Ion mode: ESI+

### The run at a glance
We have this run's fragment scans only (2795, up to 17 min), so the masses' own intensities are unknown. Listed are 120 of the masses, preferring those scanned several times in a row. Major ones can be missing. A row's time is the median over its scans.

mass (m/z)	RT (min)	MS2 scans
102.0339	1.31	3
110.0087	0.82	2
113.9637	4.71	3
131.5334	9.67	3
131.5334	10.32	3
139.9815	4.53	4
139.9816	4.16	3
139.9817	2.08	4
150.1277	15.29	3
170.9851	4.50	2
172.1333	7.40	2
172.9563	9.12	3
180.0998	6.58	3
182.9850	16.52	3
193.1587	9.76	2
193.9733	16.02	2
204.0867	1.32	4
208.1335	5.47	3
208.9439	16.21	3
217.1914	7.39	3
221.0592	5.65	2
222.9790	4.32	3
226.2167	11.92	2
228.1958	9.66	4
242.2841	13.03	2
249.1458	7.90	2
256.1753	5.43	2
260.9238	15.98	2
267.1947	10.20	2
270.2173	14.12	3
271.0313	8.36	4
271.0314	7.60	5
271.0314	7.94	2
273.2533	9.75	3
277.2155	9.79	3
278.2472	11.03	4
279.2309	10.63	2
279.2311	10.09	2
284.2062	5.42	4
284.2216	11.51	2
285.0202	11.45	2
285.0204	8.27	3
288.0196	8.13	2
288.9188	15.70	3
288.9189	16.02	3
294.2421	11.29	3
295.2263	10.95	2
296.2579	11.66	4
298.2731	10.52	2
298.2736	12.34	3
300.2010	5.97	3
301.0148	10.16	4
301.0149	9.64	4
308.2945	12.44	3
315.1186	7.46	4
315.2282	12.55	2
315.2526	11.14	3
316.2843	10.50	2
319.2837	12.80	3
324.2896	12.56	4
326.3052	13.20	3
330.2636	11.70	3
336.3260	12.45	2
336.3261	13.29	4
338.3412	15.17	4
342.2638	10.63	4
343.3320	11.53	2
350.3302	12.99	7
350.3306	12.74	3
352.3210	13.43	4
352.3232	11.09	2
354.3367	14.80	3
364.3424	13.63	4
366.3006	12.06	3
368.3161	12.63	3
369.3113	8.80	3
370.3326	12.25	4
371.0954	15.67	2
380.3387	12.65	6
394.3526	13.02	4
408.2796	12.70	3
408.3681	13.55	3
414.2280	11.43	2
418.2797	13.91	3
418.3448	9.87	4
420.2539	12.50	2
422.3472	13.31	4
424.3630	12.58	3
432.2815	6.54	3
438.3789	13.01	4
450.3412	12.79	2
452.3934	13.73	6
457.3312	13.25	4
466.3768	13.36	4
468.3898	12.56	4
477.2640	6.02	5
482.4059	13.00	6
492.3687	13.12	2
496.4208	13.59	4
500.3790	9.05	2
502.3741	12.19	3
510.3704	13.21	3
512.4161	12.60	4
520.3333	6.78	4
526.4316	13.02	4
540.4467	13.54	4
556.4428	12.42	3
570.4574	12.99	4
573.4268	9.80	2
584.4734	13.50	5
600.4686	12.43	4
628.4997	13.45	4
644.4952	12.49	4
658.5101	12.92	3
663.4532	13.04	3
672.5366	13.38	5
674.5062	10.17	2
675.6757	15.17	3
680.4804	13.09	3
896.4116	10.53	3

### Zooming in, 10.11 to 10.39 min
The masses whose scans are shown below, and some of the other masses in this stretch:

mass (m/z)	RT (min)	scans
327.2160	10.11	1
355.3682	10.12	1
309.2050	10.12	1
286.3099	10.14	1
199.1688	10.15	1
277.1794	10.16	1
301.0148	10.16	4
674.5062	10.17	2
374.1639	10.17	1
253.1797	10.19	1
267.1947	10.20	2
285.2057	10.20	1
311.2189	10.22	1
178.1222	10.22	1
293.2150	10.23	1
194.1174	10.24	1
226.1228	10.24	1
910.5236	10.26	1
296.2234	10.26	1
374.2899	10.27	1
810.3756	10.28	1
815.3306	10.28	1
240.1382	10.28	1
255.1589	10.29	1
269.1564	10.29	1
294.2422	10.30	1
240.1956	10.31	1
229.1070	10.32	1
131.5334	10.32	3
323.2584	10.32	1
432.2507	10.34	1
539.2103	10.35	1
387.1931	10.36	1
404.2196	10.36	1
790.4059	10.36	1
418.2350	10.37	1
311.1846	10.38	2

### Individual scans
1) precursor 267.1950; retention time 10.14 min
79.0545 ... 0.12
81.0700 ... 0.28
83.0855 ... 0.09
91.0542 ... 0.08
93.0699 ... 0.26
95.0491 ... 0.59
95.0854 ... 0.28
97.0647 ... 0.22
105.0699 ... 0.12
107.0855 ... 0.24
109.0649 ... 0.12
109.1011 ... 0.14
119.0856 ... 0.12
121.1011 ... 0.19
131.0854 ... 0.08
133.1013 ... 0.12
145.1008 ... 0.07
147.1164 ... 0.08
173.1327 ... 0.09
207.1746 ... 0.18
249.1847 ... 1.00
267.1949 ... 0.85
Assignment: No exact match. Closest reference: FA 18:2;O3 ([M+H-2H2O]+ 293.2111), shifted by -26.0157 (-C2H2). Ion formula C16H27O3+. Treat the relationship as a lead only.
Assigned peaks:
- 267.1949: precursor
- 249.1847: C16H25O2+
- 173.1327: C13H17+
- 147.1164: C11H15+
- 145.1008: C11H13+
- 133.1013: C10H13+
- 131.0854: C10H11+
- 121.1011: C9H13+
- 119.0856: C9H11+
- 109.1011: C8H13+
- 109.0649: C7H9O+
- 107.0855: C8H11+
- 105.0699: C8H9+
- 97.0647: C6H9O+
- 95.0854: C7H11+
- 95.0491: C6H7O+
- 93.0699: C7H9+
- 91.0542: C7H7+
- 83.0855: C6H11+
- 81.0700: C6H9+
- 79.0545: C6H7+

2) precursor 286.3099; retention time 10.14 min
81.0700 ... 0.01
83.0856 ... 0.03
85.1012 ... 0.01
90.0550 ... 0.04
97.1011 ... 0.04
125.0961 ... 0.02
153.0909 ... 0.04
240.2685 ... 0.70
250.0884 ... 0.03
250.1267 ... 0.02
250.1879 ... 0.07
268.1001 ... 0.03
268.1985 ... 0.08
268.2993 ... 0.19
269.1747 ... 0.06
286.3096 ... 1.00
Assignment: Ion C18H40NO+, likely [M+H]+ of C18H39NO; structure open.
Assigned peaks:
- 286.3096: precursor
- 268.2993: C18H38N+
- 240.2685: C16H34N+
- 97.1011: C7H13+
- 83.0856: C6H11+

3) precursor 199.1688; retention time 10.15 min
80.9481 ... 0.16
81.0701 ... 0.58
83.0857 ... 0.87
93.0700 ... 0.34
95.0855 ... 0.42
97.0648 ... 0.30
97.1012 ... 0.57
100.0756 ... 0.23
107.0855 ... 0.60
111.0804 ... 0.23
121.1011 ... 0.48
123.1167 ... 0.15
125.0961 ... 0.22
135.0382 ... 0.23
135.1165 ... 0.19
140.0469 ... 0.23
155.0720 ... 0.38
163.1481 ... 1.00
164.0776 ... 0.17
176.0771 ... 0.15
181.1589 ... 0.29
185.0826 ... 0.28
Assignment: Composition C12H23O2+; not identified further.
Assigned peaks:
- 181.1589: C12H21O+
- 163.1481: C12H19+
- 135.1165: C10H15+
- 125.0961: C8H13O+
- 123.1167: C9H15+
- 121.1011: C9H13+
- 111.0804: C7H11O+
- 107.0855: C8H11+
- 97.1012: C7H13+
- 97.0648: C6H9O+
- 95.0855: C7H11+
- 93.0700: C7H9+
- 83.0857: C6H11+
- 81.0701: C6H9+

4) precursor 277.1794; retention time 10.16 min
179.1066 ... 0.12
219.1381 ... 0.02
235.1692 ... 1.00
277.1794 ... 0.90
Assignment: Ion C17H25O3+, likely [M+H]+ of C17H24O3; structure open.
Possible structures for C17H24O3 [M+H]+ (probability):
- (3,6-ditert-butyl-2-formylphenyl) acetate, CC(=O)Oc1c(C(C)(C)C)ccc(C(C)(C)C)c1C=O, p=0.09
- (2,6-ditert-butyl-4-formylphenyl) acetate, CC(=O)Oc1c(C(C)(C)C)cc(C=O)cc1C(C)(C)C, p=0.04
- CC(=O)OC=C1C=C(C(C)(C)C)C(=O)C(C(C)(C)C)=C1, p=0.03
- none of these, p=0.84
Assigned peaks:
- 277.1794: precursor
- 235.1692: C15H23O2+
- 179.1066: C11H15O2+

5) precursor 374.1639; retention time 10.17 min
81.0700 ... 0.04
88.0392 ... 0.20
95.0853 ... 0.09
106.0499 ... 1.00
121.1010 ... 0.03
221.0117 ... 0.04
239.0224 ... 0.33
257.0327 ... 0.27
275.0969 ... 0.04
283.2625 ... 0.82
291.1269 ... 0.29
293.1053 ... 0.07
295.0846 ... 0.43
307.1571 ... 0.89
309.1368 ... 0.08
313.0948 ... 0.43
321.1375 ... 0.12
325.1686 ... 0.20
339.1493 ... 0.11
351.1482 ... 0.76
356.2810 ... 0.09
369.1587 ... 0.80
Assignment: Fragments with one fitting formula: 106.0499 C3H8NO3+, 95.0853 C7H11+, 88.0392 C3H6NO2+. No formula scored well. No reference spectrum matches.

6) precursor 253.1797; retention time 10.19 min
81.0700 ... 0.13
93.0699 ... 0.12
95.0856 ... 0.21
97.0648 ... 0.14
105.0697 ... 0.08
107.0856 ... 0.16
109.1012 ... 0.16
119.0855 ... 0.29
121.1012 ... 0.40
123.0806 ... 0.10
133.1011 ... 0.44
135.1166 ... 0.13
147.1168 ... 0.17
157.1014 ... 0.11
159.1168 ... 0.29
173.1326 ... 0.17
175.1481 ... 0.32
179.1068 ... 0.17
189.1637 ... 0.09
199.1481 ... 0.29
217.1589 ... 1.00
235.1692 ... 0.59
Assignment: Ion C15H25O3+, likely [M+H]+ of C15H24O3; structure open.
Assigned peaks:
- 235.1692: C15H23O2+
- 217.1589: C15H21O+
- 199.1481: C15H19+
- 189.1637: C14H21+
- 179.1068: C11H15O2+
- 175.1481: C13H19+
- 173.1326: C13H17+
- 159.1168: C12H15+
- 157.1014: C12H13+
- 147.1168: C11H15+
- 135.1166: C10H15+
- 133.1011: C10H13+
- 123.0806: C8H11O+
- 121.1012: C9H13+
- 119.0855: C9H11+
- 109.1012: C8H13+
- 107.0856: C8H11+
- 105.0697: C8H9+
- 97.0648: C6H9O+
- 95.0856: C7H11+
- 93.0699: C7H9+
- 81.0700: C6H9+

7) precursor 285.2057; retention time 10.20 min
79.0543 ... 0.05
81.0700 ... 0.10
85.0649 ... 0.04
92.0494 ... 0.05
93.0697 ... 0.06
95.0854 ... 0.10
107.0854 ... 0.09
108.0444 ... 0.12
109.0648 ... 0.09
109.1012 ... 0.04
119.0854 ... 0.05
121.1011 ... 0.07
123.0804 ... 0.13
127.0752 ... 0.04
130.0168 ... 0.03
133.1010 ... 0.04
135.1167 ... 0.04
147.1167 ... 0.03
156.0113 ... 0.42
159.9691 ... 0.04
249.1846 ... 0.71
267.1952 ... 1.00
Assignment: Composition C16H29O4+; not identified further.
Assigned peaks:
- 267.1952: C16H27O3+
- 249.1846: C16H25O2+
- 135.1167: C10H15+
- 133.1010: C10H13+
- 127.0752: C7H11O2+
- 123.0804: C8H11O+
- 121.1011: C9H13+
- 119.0854: C9H11+
- 109.1012: C8H13+
- 109.0648: C7H9O+
- 107.0854: C8H11+
- 95.0854: C7H11+
- 93.0697: C7H9+
- 81.0700: C6H9+
- 79.0543: C6H7+

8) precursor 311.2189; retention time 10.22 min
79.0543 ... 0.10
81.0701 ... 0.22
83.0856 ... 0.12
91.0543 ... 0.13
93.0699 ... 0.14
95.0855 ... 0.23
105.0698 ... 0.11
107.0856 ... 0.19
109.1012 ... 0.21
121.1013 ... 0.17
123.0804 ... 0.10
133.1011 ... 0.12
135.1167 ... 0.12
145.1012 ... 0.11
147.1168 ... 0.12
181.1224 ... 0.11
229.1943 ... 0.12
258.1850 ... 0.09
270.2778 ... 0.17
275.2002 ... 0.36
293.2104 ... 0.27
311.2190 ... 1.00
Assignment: Ion formula probably C16H32NaO4+. The call may need more than this one scan.
Assigned peaks:
- 311.2190: precursor
- 293.2104: C16H30NaO3+
- 147.1168: C11H15+
- 145.1012: C11H13+
- 135.1167: C10H15+
- 133.1011: C10H13+
- 123.0804: C8H11O+
- 121.1013: C9H13+
- 109.1012: C8H13+
- 107.0856: C8H11+
- 105.0698: C8H9+
- 95.0855: C7H11+
- 93.0699: C7H9+
- 91.0543: C7H7+
- 83.0856: C6H11+
- 81.0701: C6H9+
- 79.0543: C6H7+

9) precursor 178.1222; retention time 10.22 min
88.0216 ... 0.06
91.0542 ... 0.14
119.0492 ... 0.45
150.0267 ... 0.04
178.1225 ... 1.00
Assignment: Composition C11H16NO+; not identified further.
Possible structures for C11H16NO [M]+ (probability):
- trimethyl(phenacyl)azanium, C[N+](C)(C)CC(=O)c1ccccc1, p=0.31
- none of these, p=0.69
Assigned peaks:
- 178.1225: precursor
- 119.0492: C8H7O+
- 91.0542: C7H7+

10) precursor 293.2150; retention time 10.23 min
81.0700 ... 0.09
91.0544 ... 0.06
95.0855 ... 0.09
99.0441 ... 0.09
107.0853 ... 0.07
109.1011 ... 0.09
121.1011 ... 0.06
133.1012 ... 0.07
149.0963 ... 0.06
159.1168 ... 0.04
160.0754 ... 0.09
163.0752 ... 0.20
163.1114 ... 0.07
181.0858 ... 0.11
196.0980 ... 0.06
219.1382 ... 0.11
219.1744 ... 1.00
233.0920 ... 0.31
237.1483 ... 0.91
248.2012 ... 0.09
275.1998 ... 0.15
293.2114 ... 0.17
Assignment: Fragments with one fitting formula: 91.0544 C7H7+, 81.0700 C6H9+. No formula scored well. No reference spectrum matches.

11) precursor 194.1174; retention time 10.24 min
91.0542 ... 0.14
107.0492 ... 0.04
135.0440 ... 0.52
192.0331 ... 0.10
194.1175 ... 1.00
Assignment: Composition C11H16NO2+; not identified further.
Assigned peaks:
- 194.1175: precursor
- 135.0440: C8H7O2+
- 107.0492: C7H7O+
- 91.0542: C7H7+

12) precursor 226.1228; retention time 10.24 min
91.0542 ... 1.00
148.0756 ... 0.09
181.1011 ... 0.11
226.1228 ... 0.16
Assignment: Composition C15H16NO+; not identified further.
Assigned peaks:
- 226.1228: precursor
- 181.1011: C14H13+
- 148.0756: C9H10NO+
- 91.0542: C7H7+

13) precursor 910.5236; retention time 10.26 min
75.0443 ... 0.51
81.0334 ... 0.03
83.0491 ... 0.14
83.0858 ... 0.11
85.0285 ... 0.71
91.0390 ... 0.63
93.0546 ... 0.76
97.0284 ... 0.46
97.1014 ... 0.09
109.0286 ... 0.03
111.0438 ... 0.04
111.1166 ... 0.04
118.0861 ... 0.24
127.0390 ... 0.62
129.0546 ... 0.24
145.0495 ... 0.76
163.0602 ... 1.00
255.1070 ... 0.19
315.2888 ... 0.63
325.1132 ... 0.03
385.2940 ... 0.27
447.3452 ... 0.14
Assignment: Fragments with one fitting formula: 127.0390 C6H7O3+, 118.0861 C5H12NO2+, 97.1014 C7H13+, 97.0284 C5H5O2+, 93.0546 C3H9O3+, 91.0390 C3H7O3+, 85.0285 C4H5O2+, 83.0858 C6H11+, 75.0443 C3H7O2+. No formula scored well. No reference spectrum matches.

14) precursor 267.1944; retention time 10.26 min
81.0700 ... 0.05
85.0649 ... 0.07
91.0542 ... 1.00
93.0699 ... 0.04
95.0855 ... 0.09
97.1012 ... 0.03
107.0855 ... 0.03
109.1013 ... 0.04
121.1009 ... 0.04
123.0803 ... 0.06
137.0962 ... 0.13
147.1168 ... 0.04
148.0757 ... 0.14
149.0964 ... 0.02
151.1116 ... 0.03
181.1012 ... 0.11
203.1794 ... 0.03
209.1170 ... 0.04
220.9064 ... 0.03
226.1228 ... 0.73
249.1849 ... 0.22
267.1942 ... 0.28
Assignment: Composition C16H27O3+; not identified further.
Assigned peaks:
- 267.1942: precursor
- 249.1849: C16H25O2+
- 147.1168: C11H15+
- 137.0962: C9H13O+
- 123.0803: C8H11O+
- 95.0855: C7H11+
- 91.0542: C7H7+
- 85.0649: C5H9O+
- 81.0700: C6H9+

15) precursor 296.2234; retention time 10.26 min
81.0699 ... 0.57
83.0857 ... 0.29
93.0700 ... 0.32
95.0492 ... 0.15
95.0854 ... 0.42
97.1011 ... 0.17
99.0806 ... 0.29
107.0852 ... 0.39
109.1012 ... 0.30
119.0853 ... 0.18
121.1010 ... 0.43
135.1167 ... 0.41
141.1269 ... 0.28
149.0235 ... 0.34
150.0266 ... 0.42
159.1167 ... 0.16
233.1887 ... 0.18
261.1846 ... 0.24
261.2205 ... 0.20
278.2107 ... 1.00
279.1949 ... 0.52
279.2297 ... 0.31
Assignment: Composition C17H30NO3+; not identified further.
Assigned peaks:
- 279.1949: C17H27O3+
- 278.2107: C17H28NO2+
- 261.1846: C17H25O2+
- 159.1167: C12H15+
- 141.1269: C9H17O+
- 135.1167: C10H15+
- 121.1010: C9H13+
- 119.0853: C9H11+
- 109.1012: C8H13+
- 107.0852: C8H11+
- 99.0806: C6H11O+
- 97.1011: C7H13+
- 95.0854: C7H11+
- 95.0492: C6H7O+
- 93.0700: C7H9+
- 83.0857: C6H11+
- 81.0699: C6H9+

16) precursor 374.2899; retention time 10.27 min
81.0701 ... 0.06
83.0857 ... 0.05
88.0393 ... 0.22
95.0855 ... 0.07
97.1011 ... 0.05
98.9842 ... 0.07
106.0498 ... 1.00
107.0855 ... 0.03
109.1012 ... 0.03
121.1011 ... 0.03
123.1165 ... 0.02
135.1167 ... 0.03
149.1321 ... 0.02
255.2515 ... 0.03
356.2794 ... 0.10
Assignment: Ion C20H40NO5+, likely [M+H]+ of C20H39NO5; structure open.
Possible structures for C20H39NO5 [M+H]+ (probability):
- CCCCCCCCCCCCCCC(O)CC(=O)NC(CO)C(=O)O (in silico), p=0.16
- none of these, p=0.84
Assigned peaks:
- 356.2794: C20H38NO4+
- 106.0498: C3H8NO3+
- 97.1011: C7H13+
- 95.0855: C7H11+
- 88.0393: C3H6NO2+
- 83.0857: C6H11+
- 81.0701: C6H9+

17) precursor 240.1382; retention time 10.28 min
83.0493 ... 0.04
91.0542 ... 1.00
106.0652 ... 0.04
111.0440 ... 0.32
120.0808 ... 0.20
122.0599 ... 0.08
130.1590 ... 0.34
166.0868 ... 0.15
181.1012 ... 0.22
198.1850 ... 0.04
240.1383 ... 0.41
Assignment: [M+H]+ of C16H17NO; best candidate, uncertain: N,N-dibenzylacetamide, CC(=O)N(Cc1ccccc1)Cc1ccccc1. Likely class: Benzene and substituted derivatives.
Possible structures for C16H17NO [M+H]+ (probability):
- N,N-dibenzylacetamide, CC(=O)N(Cc1ccccc1)Cc1ccccc1, p=0.55
- none of these, p=0.45
Assigned peaks:
- 240.1383: precursor
- 181.1012: C14H13+
- 122.0599: C7H8NO+
- 120.0808: C8H10N+
- 106.0652: C7H8N+
- 91.0542: C7H7+

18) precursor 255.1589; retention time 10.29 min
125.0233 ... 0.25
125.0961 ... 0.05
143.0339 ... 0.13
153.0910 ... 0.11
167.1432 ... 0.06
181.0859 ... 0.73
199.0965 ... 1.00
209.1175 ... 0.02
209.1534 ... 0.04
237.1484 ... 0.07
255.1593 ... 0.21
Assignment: Ion C14H23O4+, likely [M+H]+ of C14H22O4; structure open.
Possible structures for C14H22O4 [M+H]+ (probability):
- dibutyl hex-3-ynedioate, CCCCOC(=O)CC#CCC(=O)OCCCC, p=0.06
- dibutyl 2,3-dimethylidenebutanedioate, C=C(C(=C)C(=O)OCCCC)C(=O)OCCCC, p=0.05
- none of these, p=0.89
Assigned peaks:
- 255.1593: precursor
- 237.1484: C14H21O3+
- 209.1534: C13H21O2+
- 199.0965: C10H15O4+
- 181.0859: C10H13O3+
- 167.1432: C11H19O+
- 153.0910: C9H13O2+
- 143.0339: C6H7O4+
- 125.0961: C8H13O+
- 125.0233: C6H5O3+

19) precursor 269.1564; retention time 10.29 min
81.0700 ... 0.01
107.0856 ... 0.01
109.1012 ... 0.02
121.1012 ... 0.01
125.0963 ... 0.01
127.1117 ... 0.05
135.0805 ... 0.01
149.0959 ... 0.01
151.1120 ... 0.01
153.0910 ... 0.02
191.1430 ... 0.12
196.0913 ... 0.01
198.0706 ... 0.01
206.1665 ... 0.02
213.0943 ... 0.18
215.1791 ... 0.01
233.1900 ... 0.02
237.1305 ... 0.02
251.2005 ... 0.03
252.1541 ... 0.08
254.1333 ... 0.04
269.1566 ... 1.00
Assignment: [M+H]+ of C15H24O2S; best candidate, uncertain: 2,6-ditert-butyl-4-methylsulfinylphenol, CS(=O)c1cc(C(C)(C)C)c(O)c(C(C)(C)C)c1.
Possible structures for C15H24O2S [M+H]+ (probability):
- 2,6-ditert-butyl-4-methylsulfinylphenol, CS(=O)c1cc(C(C)(C)C)c(O)c(C(C)(C)C)c1, p=0.59
- none of these, p=0.41
Assigned peaks:
- 269.1566: precursor
- 254.1333: C14H22O2S+•
- 252.1541: C15H24OS+•
- 237.1305: C14H21OS+
- 213.0943: C11H17O2S+
- 206.1665: C14H22O+•
- 191.1430: C13H19O+
- 153.0910: C9H13O2+
- 151.1120: C10H15O+
- 149.0959: C10H13O+
- 135.0805: C9H11O+
- 127.1117: C8H15O+
- 125.0963: C8H13O+
- 121.1012: C9H13+
- 109.1012: C8H13+
- 107.0856: C8H11+
- 81.0700: C6H9+

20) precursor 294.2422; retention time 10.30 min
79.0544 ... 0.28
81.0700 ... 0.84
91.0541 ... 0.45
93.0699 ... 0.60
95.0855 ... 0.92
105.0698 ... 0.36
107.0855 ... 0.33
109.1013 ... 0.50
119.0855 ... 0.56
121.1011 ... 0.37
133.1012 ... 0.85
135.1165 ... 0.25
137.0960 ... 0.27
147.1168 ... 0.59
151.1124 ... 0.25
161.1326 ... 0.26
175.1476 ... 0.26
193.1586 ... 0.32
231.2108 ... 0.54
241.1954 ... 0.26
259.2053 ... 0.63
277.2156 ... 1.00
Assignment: Composition C18H32NO2+; not identified further.
Assigned peaks:
- 277.2156: C18H29O2+
- 259.2053: C18H27O+
- 241.1954: C18H25+
- 231.2108: C17H27+
- 193.1586: C13H21O+
- 175.1476: C13H19+
- 161.1326: C12H17+
- 151.1124: C10H15O+
- 147.1168: C11H15+
- 137.0960: C9H13O+
- 135.1165: C10H15+
- 133.1012: C10H13+
- 121.1011: C9H13+
- 119.0855: C9H11+
- 109.1013: C8H13+
- 107.0855: C8H11+
- 105.0698: C8H9+
- 95.0855: C7H11+
- 93.0699: C7H9+
- 91.0541: C7H7+
- 81.0700: C6H9+
- 79.0544: C6H7+

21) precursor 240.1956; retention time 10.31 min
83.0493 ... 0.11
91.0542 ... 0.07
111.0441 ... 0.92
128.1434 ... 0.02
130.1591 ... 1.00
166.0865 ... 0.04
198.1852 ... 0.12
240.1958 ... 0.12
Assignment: Ion C14H26NO2+, likely [M+H]+ of C14H25NO2; structure open.
Possible structures for C14H25NO2 [M+H]+ (probability):
- [5-[(octylamino)methyl]furan-2-yl]methanol, CCCCCCCCNCc1ccc(CO)o1, p=0.45
- [5-[(dibutylamino)methyl]furan-2-yl]methanol, CCCCN(CCCC)Cc1ccc(CO)o1, p=0.24
- [5-[[bis(2-methylpropyl)amino]methyl]furan-2-yl]methanol, CC(C)CN(Cc1ccc(CO)o1)CC(C)C, p=0.04
- none of these, p=0.27
Assigned peaks:
- 240.1958: precursor
- 198.1852: C12H24NO+
- 130.1591: C8H20N+
- 111.0441: C6H7O2+
- 91.0542: C7H7+
- 83.0493: C5H7O+

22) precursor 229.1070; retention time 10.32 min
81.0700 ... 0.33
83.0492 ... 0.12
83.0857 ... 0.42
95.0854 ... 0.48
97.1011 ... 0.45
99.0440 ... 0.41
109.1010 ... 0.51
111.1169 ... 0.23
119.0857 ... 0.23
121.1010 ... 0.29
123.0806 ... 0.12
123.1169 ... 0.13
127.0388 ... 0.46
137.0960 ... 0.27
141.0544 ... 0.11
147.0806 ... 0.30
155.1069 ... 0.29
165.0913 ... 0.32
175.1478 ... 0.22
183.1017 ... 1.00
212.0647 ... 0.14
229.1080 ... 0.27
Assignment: Ion C11H17O5+, likely [M+H]+ of C11H16O5; structure open.
Assigned peaks:
- 229.1080: precursor
- 183.1017: C10H15O3+
- 165.0913: C10H13O2+
- 155.1069: C9H15O2+
- 147.0806: C10H11O+
- 141.0544: C7H9O3+
- 137.0960: C9H13O+
- 127.0388: C6H7O3+
- 123.1169: C9H15+
- 123.0806: C8H11O+
- 121.1010: C9H13+
- 119.0857: C9H11+
- 111.1169: C8H15+
- 109.1010: C8H13+
- 99.0440: C5H7O2+
- 97.1011: C7H13+
- 95.0854: C7H11+
- 83.0857: C6H11+
- 83.0492: C5H7O+
- 81.0700: C6H9+

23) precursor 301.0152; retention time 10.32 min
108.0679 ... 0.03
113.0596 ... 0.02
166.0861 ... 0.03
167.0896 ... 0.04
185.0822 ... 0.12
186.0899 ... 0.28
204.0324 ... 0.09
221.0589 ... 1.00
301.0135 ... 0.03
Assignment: Precursor loses SO3 to 221.0589. Ranked ion formulas (unconfirmed): C10H10ClN4O3S+ 0.34. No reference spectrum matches.

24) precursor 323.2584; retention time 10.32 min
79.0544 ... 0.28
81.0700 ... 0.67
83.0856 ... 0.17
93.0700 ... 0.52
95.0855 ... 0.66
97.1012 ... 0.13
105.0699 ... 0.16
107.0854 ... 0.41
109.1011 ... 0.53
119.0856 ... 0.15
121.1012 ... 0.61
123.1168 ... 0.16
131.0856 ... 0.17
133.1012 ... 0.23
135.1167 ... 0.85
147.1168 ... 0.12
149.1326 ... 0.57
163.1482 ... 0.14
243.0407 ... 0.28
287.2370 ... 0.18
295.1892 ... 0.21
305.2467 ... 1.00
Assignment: Composition C20H35O3+; not identified further.
Assigned peaks:
- 305.2467: C20H33O2+
- 287.2370: C20H31O+
- 163.1482: C12H19+
- 149.1326: C11H17+
- 147.1168: C11H15+
- 135.1167: C10H15+
- 133.1012: C10H13+
- 131.0856: C10H11+
- 123.1168: C9H15+
- 121.1012: C9H13+
- 119.0856: C9H11+
- 109.1011: C8H13+
- 107.0854: C8H11+
- 105.0699: C8H9+
- 97.1012: C7H13+
- 95.0855: C7H11+
- 93.0700: C7H9+
- 83.0856: C6H11+
- 81.0700: C6H9+
- 79.0544: C6H7+

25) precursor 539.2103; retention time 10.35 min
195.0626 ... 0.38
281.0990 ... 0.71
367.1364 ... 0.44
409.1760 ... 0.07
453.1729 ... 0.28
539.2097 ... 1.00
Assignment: Composition C24H36NaO12+; not identified further.
Assigned peaks:
- 539.2097: precursor
- 453.1729: C20H30NaO10+
- 367.1364: C16H24NaO8+
- 281.0990: C12H18NaO6+
- 195.0626: C8H12NaO4+

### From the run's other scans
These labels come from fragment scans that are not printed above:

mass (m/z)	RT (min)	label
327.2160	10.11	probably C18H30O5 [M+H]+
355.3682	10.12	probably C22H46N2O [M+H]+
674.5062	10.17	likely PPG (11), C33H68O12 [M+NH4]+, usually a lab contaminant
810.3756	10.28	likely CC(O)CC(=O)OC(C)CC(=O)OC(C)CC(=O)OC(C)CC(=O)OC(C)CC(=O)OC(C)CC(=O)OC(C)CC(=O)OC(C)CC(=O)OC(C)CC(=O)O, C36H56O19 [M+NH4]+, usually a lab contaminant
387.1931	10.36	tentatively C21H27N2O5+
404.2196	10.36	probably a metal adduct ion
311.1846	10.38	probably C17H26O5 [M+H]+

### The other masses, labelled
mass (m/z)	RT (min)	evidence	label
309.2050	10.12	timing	probably [M+H-H2O]+ of the molecule that gives 327.2160 (C18H30O5)
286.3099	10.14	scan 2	probably C18H39NO [M+H]+
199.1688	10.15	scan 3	C12H23O2+
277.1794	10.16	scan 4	probably C17H24O3 [M+H]+
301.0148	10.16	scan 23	unlabelled
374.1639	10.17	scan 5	unlabelled
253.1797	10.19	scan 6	probably C15H24O3 [M+H]+
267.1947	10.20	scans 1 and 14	C16H27O3+
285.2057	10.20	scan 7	C16H29O4+
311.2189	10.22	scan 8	tentatively C16H32NaO4+
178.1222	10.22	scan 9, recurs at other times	C11H16NO+ (perhaps background, or a peak's tail)
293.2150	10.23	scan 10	unlabelled
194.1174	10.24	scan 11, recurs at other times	C11H16NO2+ (perhaps background, or a peak's tail)
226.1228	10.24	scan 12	C15H16NO+
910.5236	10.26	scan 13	unlabelled
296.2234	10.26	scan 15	C17H30NO3+
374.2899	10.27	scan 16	probably C20H39NO5 [M+H]+
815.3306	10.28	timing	probably [M+Na]+ of the molecule that gives 810.3756 (C36H56O19), usually a lab contaminant
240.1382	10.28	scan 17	tentatively N,N-dibenzylacetamide, C16H17NO [M+H]+
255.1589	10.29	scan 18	probably C14H22O4 [M+H]+
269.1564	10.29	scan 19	tentatively 2,6-ditert-butyl-4-methylsulfinylphenol, C15H24O2S [M+H]+, usually a lab contaminant
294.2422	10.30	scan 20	C18H32NO2+
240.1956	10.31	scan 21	probably C14H25NO2 [M+H]+
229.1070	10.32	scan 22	probably C11H16O5 [M+H]+
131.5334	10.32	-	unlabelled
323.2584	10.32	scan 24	C20H35O3+
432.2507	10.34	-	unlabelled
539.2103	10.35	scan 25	C24H36NaO12+
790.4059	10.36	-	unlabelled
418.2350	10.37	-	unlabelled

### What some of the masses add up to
- At 10.11 min, 2 masses probably come from one molecule, C18H30O5: 327.2160 [M+H]+ and 309.2050 [M+H-H2O]+.
- At 10.28 min, 2 masses probably come from one molecule, likely CC(O)CC(=O)OC(C)CC(=O)OC(C)CC(=O)OC(C)CC(=O)OC(C)CC(=O)OC(C)CC(=O)OC(C)CC(=O)OC(C)CC(=O)OC(C)CC(=O)O (C36H56O19), usually a lab contaminant: 810.3756 [M+NH4]+ and 815.3306 [M+Na]+.